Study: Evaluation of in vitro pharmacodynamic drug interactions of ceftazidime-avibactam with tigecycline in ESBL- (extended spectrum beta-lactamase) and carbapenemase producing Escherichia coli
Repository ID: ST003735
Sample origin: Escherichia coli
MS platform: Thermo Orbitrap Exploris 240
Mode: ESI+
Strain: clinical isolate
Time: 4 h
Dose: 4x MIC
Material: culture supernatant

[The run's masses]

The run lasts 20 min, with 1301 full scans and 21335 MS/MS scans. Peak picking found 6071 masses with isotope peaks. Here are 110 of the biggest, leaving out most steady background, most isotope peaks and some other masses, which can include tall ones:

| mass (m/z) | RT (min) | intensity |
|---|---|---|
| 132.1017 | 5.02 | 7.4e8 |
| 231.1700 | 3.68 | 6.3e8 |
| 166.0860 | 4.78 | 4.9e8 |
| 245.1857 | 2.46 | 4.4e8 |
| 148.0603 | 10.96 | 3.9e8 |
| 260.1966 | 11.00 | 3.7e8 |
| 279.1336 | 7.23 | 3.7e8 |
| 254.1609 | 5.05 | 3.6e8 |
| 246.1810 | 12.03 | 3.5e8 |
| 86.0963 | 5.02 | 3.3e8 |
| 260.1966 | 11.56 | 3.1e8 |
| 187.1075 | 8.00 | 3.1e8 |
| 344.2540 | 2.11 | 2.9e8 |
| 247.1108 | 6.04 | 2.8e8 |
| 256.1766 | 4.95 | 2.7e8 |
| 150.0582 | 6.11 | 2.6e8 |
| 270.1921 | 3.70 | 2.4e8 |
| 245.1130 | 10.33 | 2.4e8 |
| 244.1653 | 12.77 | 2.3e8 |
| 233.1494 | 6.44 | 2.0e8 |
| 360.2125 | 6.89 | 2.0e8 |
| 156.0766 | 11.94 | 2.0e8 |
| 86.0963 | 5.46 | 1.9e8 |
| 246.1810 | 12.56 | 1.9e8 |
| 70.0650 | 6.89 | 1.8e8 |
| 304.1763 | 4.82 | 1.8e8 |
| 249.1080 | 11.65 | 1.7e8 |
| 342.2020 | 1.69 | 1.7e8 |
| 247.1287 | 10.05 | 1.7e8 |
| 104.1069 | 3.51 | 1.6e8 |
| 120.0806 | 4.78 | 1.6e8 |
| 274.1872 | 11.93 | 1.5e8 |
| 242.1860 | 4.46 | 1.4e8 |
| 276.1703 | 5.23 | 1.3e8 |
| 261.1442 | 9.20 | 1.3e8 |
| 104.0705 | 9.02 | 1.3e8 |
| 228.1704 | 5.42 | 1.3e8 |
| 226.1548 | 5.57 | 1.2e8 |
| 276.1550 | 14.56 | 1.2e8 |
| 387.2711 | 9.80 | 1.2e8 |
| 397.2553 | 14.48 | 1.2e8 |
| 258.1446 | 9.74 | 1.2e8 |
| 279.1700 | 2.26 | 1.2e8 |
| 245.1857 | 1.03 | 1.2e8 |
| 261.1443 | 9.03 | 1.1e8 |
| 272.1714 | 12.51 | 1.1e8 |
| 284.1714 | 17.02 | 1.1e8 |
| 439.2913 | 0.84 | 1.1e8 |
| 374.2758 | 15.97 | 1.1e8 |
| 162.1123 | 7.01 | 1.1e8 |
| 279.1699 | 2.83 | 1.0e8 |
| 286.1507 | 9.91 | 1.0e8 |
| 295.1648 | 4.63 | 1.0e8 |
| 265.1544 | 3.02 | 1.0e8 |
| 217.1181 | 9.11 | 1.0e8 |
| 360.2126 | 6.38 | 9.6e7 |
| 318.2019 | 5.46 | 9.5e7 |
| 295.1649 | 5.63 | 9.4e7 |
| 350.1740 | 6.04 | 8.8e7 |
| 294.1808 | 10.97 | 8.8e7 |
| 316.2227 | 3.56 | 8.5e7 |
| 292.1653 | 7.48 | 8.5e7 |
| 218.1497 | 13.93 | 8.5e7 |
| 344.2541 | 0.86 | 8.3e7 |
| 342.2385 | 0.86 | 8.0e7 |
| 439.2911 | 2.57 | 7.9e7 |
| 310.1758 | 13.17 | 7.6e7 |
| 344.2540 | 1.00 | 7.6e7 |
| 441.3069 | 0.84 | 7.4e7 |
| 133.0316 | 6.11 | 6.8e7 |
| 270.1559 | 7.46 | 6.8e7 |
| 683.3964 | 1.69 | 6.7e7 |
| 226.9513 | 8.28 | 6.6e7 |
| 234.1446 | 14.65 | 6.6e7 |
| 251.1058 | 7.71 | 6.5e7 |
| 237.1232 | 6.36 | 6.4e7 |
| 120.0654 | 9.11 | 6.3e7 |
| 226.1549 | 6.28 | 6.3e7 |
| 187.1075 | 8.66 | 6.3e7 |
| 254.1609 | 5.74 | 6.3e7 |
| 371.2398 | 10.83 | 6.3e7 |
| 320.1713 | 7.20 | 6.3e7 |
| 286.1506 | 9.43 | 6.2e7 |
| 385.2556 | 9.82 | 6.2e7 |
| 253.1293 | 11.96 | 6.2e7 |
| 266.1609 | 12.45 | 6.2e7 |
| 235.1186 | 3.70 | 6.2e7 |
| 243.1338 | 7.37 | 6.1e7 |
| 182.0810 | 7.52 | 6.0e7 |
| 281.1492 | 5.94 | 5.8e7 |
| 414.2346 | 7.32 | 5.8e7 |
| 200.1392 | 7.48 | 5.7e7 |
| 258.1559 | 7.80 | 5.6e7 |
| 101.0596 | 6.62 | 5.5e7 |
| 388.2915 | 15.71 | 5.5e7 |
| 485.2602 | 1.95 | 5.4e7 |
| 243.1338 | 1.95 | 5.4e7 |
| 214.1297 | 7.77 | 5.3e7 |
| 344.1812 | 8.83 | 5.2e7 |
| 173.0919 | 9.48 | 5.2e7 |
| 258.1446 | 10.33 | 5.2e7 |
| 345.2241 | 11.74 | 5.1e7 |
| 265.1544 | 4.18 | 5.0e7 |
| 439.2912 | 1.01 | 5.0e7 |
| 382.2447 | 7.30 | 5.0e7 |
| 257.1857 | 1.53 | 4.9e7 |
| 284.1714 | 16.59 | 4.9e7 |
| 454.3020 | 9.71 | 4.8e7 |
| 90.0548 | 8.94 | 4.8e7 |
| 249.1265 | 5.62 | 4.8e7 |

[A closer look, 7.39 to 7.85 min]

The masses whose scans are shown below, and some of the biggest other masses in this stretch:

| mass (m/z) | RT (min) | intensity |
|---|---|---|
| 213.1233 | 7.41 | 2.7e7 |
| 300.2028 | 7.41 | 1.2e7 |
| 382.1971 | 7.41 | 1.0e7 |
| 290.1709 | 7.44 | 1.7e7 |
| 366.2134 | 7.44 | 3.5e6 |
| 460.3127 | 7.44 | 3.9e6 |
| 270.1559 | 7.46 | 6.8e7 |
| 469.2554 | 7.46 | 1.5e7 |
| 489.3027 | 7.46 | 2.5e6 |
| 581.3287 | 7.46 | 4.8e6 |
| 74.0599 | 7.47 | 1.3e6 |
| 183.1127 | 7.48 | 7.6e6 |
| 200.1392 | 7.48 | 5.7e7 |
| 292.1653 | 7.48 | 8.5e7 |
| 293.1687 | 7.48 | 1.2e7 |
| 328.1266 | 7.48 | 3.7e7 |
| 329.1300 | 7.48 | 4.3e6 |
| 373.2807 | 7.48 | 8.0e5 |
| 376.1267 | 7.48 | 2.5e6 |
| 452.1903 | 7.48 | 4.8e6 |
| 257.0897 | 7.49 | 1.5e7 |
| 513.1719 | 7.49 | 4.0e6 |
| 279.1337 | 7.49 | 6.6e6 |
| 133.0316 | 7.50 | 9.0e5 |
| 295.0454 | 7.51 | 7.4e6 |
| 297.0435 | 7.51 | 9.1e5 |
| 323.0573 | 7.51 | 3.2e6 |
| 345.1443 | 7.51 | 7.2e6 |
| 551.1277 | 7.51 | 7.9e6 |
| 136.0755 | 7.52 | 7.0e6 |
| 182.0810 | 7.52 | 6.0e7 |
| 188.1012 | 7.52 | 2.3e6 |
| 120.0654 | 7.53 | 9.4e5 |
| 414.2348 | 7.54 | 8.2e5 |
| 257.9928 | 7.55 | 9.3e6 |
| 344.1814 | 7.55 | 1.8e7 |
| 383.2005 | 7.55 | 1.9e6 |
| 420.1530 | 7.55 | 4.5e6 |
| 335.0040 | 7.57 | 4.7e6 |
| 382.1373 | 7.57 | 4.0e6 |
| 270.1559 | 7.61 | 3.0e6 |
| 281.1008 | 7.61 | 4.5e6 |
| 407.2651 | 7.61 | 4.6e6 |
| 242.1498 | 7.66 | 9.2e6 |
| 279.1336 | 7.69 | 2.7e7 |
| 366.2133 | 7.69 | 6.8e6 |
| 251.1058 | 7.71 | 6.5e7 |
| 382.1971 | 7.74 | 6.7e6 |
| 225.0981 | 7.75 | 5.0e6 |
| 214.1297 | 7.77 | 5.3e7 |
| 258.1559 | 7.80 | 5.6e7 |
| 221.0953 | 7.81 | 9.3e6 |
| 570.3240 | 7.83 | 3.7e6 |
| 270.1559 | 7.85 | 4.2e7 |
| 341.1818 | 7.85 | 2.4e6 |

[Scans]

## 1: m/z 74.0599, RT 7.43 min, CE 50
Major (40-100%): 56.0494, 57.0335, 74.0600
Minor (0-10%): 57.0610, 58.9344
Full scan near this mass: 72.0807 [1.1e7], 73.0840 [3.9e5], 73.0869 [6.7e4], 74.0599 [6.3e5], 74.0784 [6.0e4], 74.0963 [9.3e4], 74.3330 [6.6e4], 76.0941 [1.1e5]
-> Ion C3H8NO+, likely [M+H]+ of C3H7NO; structure open. (p = 0.85).
Peaks:
- 74.0600 C3H8NO+ precursor
- 57.0335 C3H5O+
- 56.0494 C3H6N+
Candidates for C3H7NO [M+H]+, with the chance of each:
- Aminoacetone, CC(=O)CN, p=0.29
- 3-Aminopropanal, NCCC=O, p=0.07
- 2-aminoprop-2-en-1-ol, C=C(N)CO, p=0.06
- Propanamide, CCC(N)=O, p=0.05
- none of these, p=0.53

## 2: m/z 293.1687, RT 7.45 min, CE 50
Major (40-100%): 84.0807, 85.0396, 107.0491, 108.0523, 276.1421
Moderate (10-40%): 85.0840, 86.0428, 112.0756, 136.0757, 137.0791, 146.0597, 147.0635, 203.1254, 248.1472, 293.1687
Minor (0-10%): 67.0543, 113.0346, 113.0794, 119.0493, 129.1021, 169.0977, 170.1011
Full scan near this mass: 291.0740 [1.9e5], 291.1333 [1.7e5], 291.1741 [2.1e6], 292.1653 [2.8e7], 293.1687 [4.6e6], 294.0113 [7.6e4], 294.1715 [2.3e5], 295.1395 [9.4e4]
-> Ion C15H22N3O3+, likely [M+H]+ of C15H21N3O3; structure open. (p = 0.88) Likely class: Carboxylic acids and derivatives. The selected precursor is its M+1 isotope peak.

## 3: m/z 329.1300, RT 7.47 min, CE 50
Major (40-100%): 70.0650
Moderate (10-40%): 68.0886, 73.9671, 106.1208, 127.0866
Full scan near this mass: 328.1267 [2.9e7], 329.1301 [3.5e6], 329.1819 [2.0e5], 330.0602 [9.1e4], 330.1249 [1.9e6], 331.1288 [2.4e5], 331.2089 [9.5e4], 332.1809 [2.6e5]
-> Small ions: 127.0866 C6H11N2O+, 70.0650 C4H8N+.

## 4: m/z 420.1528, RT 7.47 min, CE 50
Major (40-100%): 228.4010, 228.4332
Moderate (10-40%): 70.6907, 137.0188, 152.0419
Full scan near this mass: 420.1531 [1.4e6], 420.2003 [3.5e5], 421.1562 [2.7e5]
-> Composition C18H27KN3O6+; not identified further. Another ion of the same compound would help confirm this. Much of the strong signal is not assigned to this ion.

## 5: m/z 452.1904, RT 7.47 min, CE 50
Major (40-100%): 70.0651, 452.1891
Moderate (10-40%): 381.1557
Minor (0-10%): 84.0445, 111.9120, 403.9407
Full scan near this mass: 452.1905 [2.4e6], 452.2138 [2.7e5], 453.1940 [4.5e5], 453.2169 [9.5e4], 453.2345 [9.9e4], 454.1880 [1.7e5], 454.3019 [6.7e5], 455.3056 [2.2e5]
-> [M+K]+ of C18H31N5O6; a weak lead is CC(N)C(=O)NC(C(=O)NCC(=O)N1CCCC1C(=O)NC(C)C(=O)O)C(C)C or something close to it. (p = 0.50). Likely class: Polypeptides. Another ion of the same compound would help confirm this.
Peaks:
- 452.1891 C18H31KN5O6+ precursor
- 84.0445 C4H6NO+
- 70.0651 C4H8N+

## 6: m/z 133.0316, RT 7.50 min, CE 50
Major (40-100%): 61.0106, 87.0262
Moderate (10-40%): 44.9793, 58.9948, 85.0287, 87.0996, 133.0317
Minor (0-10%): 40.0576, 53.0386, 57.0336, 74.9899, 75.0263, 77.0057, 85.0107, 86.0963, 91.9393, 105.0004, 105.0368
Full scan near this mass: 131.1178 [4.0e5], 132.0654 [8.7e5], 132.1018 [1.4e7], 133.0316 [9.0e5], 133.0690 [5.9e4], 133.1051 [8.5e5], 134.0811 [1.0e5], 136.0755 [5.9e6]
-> Ion C5H9O2S+, likely [M+H]+ of C5H8O2S; structure open. (p = 0.73) The spectrum may be mixed.
Peaks:
- 133.0317 C5H9O2S+ precursor
- 105.0368 C4H9OS+
- 105.0004 C3H5O2S+
- 87.0262 C4H7S+
- 85.0287 C4H5O2+
- 85.0107 C4H5S+
- 77.0057 C2H5OS+
- 75.0263 C3H7S+
- 74.9899 C2H3OS+
- 61.0106 C2H5S+
- 58.9948 C2H3S+
- 57.0336 C3H5O+
- 53.0386 C4H5+
- 44.9793 CHS+
Candidates for C5H8O2S [M+H]+, with the chance of each:
- 3-methylsulfanyloxolan-2-one, CSC1CCOC1=O, p=0.19
- none of these, p=0.81

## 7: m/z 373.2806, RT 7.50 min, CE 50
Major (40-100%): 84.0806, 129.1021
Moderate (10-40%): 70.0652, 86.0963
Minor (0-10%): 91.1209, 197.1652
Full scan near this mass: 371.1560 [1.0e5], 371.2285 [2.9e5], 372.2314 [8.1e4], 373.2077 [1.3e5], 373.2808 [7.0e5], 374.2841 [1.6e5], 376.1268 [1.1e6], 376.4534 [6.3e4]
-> [M+H]+ of C18H36N4O4; a weak lead is Leu-Lys-Leu, CC(C)CC(N)C(=O)NC(CCCCN)C(=O)NC(CC(C)C)C(=O)O or something close to it. (p = 0.53).
Peaks:
- 197.1652 C11H21N2O+
- 129.1021 C6H13N2O+
- 86.0963 C5H12N+
- 84.0806 C5H10N+
- 70.0652 C4H8N+

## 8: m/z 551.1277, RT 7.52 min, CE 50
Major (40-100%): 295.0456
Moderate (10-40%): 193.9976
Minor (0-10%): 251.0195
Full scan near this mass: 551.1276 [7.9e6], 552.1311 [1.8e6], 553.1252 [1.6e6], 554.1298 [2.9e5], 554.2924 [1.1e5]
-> Ranked ion formulas (unconfirmed): C26H28N2NaO6S2+ 0.24.

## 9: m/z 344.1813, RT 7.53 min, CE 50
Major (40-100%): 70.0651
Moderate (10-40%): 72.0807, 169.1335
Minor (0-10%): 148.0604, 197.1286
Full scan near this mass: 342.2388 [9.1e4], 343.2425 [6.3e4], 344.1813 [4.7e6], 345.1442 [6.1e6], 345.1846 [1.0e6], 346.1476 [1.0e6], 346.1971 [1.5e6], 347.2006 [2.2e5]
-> Likely Pro-Val-Glu, CC(C)C(NC(=O)C1CCCN1)C(=O)NC(CCC(=O)O)C(=O)O or a close isomer (C15H25N3O6, [M+H]+). (p = 0.73).
Peaks:
- 169.1335 C9H17N2O+
- 72.0807 C4H10N+
- 70.0651 C4H8N+

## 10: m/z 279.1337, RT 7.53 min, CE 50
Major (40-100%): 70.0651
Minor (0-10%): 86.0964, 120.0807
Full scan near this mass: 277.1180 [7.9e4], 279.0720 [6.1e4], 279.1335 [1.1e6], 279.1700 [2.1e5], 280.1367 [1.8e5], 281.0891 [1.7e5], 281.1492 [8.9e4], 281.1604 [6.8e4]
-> Best ion formula, uncertain: C14H19N2O4+. (p = 0.82). Likely class: Carboxylic acids and derivatives.
Peaks:
- 120.0807 C8H10N+
- 86.0964 C5H12N+
- 70.0651 C4H8N+
Candidates for C14H18N2O4 [M+H]+, with the chance of each:
- prolyltyrosine, O=C(O)C(Cc1ccc(O)cc1)NC(=O)C1CCCN1, p=0.44
- none of these, p=0.56

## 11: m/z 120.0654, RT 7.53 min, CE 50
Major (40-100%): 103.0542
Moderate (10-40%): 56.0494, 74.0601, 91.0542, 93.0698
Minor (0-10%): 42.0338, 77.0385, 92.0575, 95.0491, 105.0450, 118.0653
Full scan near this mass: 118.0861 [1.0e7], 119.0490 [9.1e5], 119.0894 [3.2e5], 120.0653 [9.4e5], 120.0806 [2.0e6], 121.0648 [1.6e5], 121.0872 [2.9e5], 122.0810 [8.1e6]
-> Composition C4H10NO3+; not identified further. The spectrum may be mixed.

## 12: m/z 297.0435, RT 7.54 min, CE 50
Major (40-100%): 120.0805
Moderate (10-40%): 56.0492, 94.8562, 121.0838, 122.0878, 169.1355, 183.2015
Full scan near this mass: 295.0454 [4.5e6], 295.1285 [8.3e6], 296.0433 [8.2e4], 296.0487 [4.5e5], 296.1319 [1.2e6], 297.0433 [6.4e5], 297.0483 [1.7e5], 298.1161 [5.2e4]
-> Small ions: 56.0492 C3H6N+.

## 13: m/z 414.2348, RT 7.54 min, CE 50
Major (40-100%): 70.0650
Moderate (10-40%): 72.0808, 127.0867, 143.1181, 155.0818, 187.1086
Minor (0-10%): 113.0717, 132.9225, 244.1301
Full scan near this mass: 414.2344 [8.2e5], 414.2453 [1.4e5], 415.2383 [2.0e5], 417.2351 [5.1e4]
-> [M+H]+ of C18H31N5O6; a weak lead is CC(N)C(=O)NC(C(=O)NCC(=O)N1CCCC1C(=O)NC(C)C(=O)O)C(C)C or something close to it. (p = 0.51).
Peaks:
- 155.0818 C7H11N2O2+
- 143.1181 C7H15N2O+
- 127.0867 C6H11N2O+
- 113.0717 C5H9N2O+
- 72.0808 C4H10N+
- 70.0650 C4H8N+
Candidates for C18H31N5O6 [M+H]+, with the chance of each:
- CC(N)C(=O)NC(C(=O)NCC(=O)N1CCCC1C(=O)NC(C)C(=O)O)C(C)C, p=0.39
- CC(NC(=O)C1CCCN1C(=O)CNC(=O)C(C)NC(=O)C(N)C(C)C)C(=O)O (in silico), p=0.03
- none of these, p=0.58

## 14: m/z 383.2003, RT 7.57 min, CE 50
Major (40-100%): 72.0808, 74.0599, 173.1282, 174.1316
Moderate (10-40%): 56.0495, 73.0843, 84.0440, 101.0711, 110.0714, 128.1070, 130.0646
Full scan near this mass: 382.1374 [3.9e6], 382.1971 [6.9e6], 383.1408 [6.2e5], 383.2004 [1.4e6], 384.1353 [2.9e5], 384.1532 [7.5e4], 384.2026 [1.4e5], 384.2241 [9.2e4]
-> Ion C18H28N3O6+, likely [M+H]+ of C18H27N3O6; structure open. The selected precursor is its M+1 isotope peak. (p = 0.93)

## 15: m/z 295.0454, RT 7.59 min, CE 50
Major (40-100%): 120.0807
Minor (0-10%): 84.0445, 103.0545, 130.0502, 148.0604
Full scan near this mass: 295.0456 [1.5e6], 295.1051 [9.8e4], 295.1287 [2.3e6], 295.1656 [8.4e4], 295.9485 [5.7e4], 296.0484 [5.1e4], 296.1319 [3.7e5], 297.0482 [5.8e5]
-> Small ions: 103.0545 C8H7+. Ranked ion formulas (unconfirmed): C10H11F3N2O3P+ 0.14. The spectrum may be mixed.

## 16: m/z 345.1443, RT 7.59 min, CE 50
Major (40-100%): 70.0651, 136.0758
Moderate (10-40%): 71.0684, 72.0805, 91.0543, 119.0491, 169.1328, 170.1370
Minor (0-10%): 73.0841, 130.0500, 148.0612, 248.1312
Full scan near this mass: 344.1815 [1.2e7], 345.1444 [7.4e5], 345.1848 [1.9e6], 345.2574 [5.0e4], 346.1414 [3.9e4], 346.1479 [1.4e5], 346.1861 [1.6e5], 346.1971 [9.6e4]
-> Likely Tyr-Tyr, NC(Cc1ccc(O)cc1)C(=O)NC(Cc1ccc(O)cc1)C(=O)O or a close isomer (C18H20N2O5, [M+H]+). (p = 0.78) Likely class: Carboxylic acids and derivatives. The spectrum may be mixed.
Peaks:
- 136.0758 C8H10NO+
- 119.0491 C8H7O+
- 91.0543 C7H7+
- 72.0805 C4H10N+
- 70.0651 C4H8N+

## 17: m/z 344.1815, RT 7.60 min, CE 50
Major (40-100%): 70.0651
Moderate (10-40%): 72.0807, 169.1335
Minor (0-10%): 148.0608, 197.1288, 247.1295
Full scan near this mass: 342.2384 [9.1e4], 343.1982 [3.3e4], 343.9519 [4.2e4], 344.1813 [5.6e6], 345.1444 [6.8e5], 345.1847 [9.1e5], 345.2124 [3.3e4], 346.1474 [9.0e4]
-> Likely Pro-Val-Glu, CC(C)C(NC(=O)C1CCCN1)C(=O)NC(CCC(=O)O)C(=O)O or a close isomer (C15H25N3O6, [M+H]+). (p = 0.73).
Peaks:
- 169.1335 C9H17N2O+
- 72.0807 C4H10N+
- 70.0651 C4H8N+

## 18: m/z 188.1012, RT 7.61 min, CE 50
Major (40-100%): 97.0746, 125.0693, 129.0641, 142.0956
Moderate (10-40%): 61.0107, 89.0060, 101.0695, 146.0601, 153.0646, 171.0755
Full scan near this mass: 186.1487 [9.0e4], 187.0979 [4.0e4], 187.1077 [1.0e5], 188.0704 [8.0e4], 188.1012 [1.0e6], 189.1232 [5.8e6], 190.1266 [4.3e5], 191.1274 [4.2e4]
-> Losses from the precursor: NH3 to 171.0755, H2O + NH3 to 153.0646, CH2O2 to 142.0956.

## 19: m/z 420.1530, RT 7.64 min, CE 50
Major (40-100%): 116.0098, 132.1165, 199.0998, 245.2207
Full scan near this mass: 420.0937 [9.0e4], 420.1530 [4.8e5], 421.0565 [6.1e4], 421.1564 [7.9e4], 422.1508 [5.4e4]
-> Composition C18H27KN3O6+; not identified further. Another ion of the same compound would help confirm this. Much of the strong signal is not assigned to this ion.

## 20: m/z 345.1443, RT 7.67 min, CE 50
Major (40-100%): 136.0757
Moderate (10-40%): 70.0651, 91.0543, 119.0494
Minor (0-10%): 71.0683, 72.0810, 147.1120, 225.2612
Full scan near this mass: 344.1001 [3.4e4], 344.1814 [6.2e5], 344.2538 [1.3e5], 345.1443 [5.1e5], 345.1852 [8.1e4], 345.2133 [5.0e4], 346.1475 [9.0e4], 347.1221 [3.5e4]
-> Likely Tyr-Tyr, NC(Cc1ccc(O)cc1)C(=O)NC(Cc1ccc(O)cc1)C(=O)O or a close isomer (C18H20N2O5, [M+H]+). (p = 0.84).
Peaks:
- 147.1120 C6H15N2O2+
- 136.0757 C8H10NO+
- 119.0494 C8H7O+
- 91.0543 C7H7+
- 72.0810 C4H10N+
- 70.0651 C4H8N+

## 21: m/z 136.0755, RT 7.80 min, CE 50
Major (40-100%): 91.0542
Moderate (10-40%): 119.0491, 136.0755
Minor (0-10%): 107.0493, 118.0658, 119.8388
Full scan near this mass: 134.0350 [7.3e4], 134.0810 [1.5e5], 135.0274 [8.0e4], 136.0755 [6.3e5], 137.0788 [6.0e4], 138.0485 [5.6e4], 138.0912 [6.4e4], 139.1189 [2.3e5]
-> Comes out with scan 20, which has this ion among its fragments, so it may be a piece formed before the scan. Going by this scan only: Composition C8H10NO+; not identified further. May be an in-source fragment. (p = 1.00).
Peaks:
- 136.0755 C8H10NO+ precursor
- 119.0491 C8H7O+
- 107.0493 C7H7O+
- 91.0542 C7H7+

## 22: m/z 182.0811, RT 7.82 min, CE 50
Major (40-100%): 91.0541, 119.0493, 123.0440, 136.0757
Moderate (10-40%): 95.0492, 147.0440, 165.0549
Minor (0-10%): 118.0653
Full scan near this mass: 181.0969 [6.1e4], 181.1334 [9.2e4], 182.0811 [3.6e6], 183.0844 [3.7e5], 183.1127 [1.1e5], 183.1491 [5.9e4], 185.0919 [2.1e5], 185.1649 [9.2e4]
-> Tyrosine, C9H11NO3, [M+H]+, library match (level 2). SMILES NC(Cc1ccc(O)cc1)C(=O)O. Compound class: Organic acids and derivatives / Carboxylic acids and derivatives.
Peaks:
- 165.0549 C9H9O3+
- 147.0440 C9H7O2+
- 136.0757 C8H10NO+
- 123.0440 C7H7O2+
- 119.0493 C8H7O+
- 118.0653 C8H8N+
- 95.0492 C6H7O+
- 91.0541 C7H7+

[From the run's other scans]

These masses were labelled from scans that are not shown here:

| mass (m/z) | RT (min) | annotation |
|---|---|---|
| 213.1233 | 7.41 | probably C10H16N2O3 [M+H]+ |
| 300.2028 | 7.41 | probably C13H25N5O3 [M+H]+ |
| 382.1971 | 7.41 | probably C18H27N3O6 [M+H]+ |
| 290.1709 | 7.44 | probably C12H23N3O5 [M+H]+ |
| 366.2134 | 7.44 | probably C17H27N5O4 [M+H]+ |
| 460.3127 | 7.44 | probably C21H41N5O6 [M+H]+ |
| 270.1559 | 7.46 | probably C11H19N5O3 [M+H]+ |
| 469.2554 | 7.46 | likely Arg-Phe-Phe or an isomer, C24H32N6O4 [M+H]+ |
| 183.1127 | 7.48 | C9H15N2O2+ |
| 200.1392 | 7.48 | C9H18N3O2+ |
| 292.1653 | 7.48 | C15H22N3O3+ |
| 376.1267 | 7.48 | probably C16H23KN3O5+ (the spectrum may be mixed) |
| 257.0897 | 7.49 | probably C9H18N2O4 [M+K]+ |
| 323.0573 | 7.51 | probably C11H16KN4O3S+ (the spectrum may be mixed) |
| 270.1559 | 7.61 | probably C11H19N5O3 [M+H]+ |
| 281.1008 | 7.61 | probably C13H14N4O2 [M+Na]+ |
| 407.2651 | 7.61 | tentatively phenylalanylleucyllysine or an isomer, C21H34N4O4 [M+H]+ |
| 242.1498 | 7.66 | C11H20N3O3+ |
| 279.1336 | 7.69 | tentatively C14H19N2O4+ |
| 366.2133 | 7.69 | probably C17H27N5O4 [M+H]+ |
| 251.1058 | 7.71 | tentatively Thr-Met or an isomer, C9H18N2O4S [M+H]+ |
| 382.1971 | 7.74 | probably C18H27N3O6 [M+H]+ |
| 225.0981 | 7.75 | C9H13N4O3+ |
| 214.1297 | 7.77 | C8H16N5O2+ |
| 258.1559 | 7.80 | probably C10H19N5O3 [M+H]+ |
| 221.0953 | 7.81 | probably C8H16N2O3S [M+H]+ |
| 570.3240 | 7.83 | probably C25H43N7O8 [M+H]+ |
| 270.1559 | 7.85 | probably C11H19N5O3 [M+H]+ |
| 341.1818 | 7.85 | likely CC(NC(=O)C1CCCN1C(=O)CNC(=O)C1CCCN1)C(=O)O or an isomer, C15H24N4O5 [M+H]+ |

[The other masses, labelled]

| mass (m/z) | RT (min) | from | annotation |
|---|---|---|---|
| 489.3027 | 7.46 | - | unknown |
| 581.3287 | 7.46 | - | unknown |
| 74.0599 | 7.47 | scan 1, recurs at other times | probably C3H7NO [M+H]+ (perhaps background, or a peak's tail) |
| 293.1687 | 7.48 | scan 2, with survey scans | probably an isotope peak of 292.1653 |
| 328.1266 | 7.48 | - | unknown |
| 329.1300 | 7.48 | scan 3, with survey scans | probably an isotope peak of 328.1266 |
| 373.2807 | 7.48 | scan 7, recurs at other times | tentatively Leu-Lys-Leu or an isomer, C18H36N4O4 [M+H]+ (perhaps background, or a peak's tail) |
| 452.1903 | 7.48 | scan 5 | tentatively CC(N)C(=O)NC(C(=O)NCC(=O)N1CCCC1C(=O)NC(C)C(=O)O)C(C)C or an isomer, C18H31N5O6 [M+K]+ |
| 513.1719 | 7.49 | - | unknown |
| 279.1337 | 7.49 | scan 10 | tentatively C14H19N2O4+ |
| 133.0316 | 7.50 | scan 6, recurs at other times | probably C5H8O2S [M+H]+ (the spectrum may be mixed) (perhaps background, or a peak's tail) |
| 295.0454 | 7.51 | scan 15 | unknown |
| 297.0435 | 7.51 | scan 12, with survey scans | probably an isotope peak of 295.0454 |
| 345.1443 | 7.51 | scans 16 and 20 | likely Tyr-Tyr or an isomer, C18H20N2O5 [M+H]+ (the spectrum may be mixed) |
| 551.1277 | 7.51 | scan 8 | unknown |
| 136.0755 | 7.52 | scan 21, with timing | C8H10NO+, probably an in-source fragment of the molecule that gives 182.0810 (putatively Tyrosine) |
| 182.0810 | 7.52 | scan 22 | putatively Tyrosine, C9H11NO3 [M+H]+ |
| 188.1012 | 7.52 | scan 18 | unknown |
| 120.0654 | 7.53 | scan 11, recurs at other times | probably C4H10NO3+ (the spectrum may be mixed) (perhaps background, or a peak's tail) |
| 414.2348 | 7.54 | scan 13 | tentatively CC(N)C(=O)NC(C(=O)NCC(=O)N1CCCC1C(=O)NC(C)C(=O)O)C(C)C or an isomer, C18H31N5O6 [M+H]+ |
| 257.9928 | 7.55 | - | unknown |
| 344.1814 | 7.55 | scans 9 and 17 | likely Pro-Val-Glu or an isomer, C15H25N3O6 [M+H]+ |
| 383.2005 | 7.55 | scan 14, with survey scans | probably an isotope peak of 382.1971 |
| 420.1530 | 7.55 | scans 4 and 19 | probably C18H27KN3O6+ (the spectrum may be mixed) |
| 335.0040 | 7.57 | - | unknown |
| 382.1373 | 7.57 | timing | probably [M+K]+ of the molecule that gives 344.1814 (likely Pro-Val-Glu or an isomer) |

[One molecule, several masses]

- At 7.52 min, 2 masses probably come from one molecule, putatively Tyrosine (C9H11NO3): 182.0810 [M+H]+ and 136.0755 fragment.
- At 7.55 min, 2 masses probably come from one molecule, likely Pro-Val-Glu or an isomer (C15H25N3O6): 344.1814 [M+H]+ and 382.1373 [M+K]+.